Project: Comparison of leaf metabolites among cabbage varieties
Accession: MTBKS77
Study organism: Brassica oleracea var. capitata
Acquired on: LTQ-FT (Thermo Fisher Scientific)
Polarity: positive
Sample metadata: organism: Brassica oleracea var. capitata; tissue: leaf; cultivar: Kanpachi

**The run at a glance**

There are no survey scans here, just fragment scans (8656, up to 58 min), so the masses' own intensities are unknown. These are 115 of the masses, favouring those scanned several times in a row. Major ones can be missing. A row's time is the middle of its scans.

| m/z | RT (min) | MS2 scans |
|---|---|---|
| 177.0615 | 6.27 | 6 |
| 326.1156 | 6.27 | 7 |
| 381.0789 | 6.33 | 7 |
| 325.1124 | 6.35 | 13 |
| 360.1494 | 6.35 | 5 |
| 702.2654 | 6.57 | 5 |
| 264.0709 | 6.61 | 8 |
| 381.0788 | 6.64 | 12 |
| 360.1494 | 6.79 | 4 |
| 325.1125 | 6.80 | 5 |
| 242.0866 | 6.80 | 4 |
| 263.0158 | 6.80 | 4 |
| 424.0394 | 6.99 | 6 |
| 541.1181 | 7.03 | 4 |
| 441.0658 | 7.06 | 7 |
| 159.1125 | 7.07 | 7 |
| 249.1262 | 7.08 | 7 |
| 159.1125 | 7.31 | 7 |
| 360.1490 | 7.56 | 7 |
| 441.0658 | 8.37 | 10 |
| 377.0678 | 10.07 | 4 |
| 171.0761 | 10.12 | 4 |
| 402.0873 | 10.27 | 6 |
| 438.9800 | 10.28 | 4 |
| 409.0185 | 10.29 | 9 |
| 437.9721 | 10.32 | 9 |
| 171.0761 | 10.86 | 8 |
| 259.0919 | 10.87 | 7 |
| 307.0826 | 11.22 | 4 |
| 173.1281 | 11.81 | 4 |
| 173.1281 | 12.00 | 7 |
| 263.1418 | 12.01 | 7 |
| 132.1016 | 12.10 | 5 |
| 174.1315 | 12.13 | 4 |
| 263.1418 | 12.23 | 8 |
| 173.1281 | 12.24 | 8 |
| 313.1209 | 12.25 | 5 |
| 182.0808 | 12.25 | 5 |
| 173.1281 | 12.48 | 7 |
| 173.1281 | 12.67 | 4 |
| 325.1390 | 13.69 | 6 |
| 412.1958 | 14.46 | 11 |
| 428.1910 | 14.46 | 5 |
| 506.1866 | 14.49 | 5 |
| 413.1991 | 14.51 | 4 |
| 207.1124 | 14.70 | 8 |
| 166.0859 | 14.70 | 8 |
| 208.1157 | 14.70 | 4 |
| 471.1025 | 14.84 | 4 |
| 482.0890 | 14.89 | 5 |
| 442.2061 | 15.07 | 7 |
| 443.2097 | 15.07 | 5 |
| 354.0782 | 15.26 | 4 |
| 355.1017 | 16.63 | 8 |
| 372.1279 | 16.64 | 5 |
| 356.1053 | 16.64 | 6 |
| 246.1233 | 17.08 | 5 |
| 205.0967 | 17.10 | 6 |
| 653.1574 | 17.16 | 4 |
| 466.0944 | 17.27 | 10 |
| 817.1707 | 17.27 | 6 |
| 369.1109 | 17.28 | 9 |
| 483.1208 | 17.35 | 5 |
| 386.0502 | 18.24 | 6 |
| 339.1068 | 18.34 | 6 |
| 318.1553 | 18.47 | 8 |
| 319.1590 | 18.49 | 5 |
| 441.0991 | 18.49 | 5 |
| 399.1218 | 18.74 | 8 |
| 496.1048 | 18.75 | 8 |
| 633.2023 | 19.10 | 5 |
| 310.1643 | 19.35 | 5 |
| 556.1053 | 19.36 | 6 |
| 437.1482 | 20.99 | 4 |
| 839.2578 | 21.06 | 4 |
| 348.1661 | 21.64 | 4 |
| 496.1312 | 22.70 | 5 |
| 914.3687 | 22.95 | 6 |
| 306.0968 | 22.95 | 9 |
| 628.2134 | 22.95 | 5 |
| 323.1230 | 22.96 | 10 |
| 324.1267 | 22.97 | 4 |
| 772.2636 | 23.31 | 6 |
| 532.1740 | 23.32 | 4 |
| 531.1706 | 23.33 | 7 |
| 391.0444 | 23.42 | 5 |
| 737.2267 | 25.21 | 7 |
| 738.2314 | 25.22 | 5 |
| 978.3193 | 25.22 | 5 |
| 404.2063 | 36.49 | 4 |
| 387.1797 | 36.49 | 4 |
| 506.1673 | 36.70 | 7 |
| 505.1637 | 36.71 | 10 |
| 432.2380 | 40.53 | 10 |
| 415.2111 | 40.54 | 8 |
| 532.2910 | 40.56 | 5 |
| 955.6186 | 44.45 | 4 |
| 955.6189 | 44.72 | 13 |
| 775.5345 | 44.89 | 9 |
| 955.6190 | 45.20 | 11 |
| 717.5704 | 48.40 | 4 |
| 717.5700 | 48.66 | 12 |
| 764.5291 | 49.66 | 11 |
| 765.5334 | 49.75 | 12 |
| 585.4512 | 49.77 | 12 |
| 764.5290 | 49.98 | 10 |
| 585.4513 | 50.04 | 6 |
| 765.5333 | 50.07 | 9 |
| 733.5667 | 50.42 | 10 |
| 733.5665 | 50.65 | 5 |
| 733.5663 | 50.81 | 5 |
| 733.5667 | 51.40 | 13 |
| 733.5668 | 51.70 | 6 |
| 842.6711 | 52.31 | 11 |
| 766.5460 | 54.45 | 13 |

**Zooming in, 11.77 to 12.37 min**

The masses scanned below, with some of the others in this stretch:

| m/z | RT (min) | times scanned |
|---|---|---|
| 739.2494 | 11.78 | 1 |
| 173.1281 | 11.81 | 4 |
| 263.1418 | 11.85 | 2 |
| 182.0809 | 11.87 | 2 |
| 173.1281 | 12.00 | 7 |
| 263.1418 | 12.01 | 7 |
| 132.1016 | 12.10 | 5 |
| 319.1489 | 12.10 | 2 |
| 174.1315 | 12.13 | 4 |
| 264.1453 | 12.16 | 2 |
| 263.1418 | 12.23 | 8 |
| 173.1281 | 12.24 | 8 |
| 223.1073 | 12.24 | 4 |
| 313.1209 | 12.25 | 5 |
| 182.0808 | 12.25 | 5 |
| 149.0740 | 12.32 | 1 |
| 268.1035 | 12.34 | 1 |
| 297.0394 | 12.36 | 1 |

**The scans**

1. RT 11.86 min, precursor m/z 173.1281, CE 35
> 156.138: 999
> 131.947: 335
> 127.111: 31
Ion formula probably C8H17N2O2+. This scan alone may not settle the call. Some main peaks are unassigned, so the spectrum may be mixed.

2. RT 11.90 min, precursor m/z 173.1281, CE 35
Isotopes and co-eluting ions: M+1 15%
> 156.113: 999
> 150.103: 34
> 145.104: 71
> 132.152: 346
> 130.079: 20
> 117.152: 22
Ion formula probably C8H17N2O2+. This scan alone may not settle the call. Some main peaks are unassigned, so the spectrum may be mixed.

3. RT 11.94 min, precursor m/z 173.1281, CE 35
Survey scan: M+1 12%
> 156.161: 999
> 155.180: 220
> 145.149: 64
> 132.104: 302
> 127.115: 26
Ion formula probably C8H17N2O2+. This scan alone may not settle the call. Some main peaks are unassigned, so the spectrum may be mixed.

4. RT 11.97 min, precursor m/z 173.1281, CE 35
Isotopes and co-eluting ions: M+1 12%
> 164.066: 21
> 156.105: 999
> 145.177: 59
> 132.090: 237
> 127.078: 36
Ion formula probably C8H17N2O2+.

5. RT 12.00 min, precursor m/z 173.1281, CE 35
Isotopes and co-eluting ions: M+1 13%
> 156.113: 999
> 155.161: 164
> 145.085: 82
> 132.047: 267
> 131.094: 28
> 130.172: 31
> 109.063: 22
Composition C8H17N2O2+; not identified further. This scan alone may not settle the call. Some main peaks are unassigned, so the spectrum may be mixed.

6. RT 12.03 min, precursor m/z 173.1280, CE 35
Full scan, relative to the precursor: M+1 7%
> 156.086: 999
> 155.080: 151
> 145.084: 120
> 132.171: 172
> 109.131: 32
Ion formula probably C8H17N2O2+. Another ion of the same compound would help confirm this. Some main peaks are unassigned, so the spectrum may be mixed.

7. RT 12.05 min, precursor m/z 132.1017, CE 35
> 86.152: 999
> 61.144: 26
Ion formula probably C6H14NO2+. This scan alone may not settle the call. Some main peaks are unassigned, so the spectrum may be mixed. The spectrum may be mixed.

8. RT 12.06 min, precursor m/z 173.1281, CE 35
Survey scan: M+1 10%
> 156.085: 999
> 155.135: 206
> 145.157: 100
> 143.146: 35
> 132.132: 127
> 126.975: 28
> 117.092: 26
Ion formula probably C8H17N2O2+. Another ion of the same compound would help confirm this. Some main peaks are unassigned, so the spectrum may be mixed.

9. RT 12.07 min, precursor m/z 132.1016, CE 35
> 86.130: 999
Ion formula probably C6H14NO2+. This scan alone may not settle the call. Some main peaks are unassigned, so the spectrum may be mixed. The spectrum may be mixed.

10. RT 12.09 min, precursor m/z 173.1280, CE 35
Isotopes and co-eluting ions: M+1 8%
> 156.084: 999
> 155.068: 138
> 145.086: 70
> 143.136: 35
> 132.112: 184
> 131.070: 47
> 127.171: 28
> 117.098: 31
Ion formula probably C8H17N2O2+. Another ion of the same compound would help confirm this. Some main peaks are unassigned, so the spectrum may be mixed.

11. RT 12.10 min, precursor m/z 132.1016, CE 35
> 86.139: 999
Ion formula probably C6H14NO2+. This scan alone may not settle the call. Some main peaks are unassigned, so the spectrum may be mixed.

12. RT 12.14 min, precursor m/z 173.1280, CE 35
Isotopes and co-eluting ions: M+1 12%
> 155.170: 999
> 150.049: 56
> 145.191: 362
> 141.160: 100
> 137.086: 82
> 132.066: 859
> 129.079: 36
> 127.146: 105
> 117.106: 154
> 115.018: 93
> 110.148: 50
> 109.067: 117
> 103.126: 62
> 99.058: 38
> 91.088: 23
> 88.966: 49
Ion formula probably C8H17N2O2+. Another ion of the same compound would help confirm this. Some main peaks are unassigned, so the spectrum may be mixed.

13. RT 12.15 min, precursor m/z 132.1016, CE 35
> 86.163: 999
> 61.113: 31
Ion formula probably C6H14NO2+. This scan alone may not settle the call. Some main peaks are unassigned, so the spectrum may be mixed.

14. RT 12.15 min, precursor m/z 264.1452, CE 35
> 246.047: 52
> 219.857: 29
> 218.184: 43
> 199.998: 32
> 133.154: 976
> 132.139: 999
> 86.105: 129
Ion formula probably C11H22NO6+. This scan alone may not settle the call. Some main peaks are unassigned, so the spectrum may be mixed.

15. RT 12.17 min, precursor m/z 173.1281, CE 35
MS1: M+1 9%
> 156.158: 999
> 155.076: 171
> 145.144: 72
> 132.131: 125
Ion formula probably C8H17N2O2+. Another ion of the same compound would help confirm this. Some main peaks are unassigned, so the spectrum may be mixed.

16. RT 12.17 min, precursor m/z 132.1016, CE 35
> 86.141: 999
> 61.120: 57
Ion formula probably C6H14NO2+. This scan alone may not settle the call. Some main peaks are unassigned, so the spectrum may be mixed.

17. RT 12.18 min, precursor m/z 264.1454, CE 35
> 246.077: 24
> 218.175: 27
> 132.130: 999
Ion formula probably C11H22NO6+. This scan alone may not settle the call. Some main peaks are unassigned, so the spectrum may be mixed.

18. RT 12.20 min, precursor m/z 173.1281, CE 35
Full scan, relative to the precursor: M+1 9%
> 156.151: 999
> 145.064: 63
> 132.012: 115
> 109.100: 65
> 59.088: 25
Composition C8H17N2O2+; not identified further. This scan alone may not settle the call. Some main peaks are unassigned, so the spectrum may be mixed.

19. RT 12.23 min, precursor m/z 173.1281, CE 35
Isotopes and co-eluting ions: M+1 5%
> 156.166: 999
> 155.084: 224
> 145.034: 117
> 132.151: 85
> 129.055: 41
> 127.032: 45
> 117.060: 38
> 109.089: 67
Composition C8H17N2O2+; not identified further. This scan alone may not settle the call. Some main peaks are unassigned, so the spectrum may be mixed.

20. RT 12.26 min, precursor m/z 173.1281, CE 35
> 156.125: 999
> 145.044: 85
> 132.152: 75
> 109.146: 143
Composition C8H17N2O2+; not identified further. This scan alone may not settle the call.

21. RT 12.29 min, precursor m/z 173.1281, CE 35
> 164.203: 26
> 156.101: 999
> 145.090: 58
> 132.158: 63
Composition C8H17N2O2+; not identified further.
Fragment ions:
m/z 156.101 C8H14NO2+ (loss of NH3)

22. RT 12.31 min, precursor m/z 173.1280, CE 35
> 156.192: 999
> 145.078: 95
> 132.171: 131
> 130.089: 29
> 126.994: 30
Composition C8H17N2O2+; not identified further. This scan alone may not settle the call. Some main peaks are unassigned, so the spectrum may be mixed. The spectrum may be mixed.

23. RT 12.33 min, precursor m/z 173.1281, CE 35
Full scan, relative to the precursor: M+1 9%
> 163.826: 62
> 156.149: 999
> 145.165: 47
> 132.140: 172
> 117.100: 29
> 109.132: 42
Composition C8H17N2O2+; not identified further. This scan alone may not settle the call. Some main peaks are unassigned, so the spectrum may be mixed.

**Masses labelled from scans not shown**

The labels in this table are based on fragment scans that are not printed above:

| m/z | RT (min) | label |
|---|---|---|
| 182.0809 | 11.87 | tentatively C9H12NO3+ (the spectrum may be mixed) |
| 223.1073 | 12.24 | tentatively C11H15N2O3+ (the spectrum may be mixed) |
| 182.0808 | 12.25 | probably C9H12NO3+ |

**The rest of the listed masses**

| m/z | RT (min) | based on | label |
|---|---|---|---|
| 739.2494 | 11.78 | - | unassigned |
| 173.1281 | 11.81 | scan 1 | tentatively C8H17N2O2+ (the spectrum may be mixed) |
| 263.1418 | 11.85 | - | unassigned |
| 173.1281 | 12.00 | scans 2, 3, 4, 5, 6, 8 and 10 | tentatively C8H17N2O2+ (the spectrum may be mixed) |
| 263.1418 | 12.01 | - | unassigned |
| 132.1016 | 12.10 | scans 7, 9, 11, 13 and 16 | tentatively C6H14NO2+ (the spectrum may be mixed) |
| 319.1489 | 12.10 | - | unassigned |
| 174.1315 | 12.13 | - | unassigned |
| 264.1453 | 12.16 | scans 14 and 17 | tentatively C11H22NO6+ (the spectrum may be mixed) |
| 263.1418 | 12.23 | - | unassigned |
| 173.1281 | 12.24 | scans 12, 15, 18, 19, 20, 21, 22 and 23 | tentatively C8H17N2O2+ (the spectrum may be mixed) |
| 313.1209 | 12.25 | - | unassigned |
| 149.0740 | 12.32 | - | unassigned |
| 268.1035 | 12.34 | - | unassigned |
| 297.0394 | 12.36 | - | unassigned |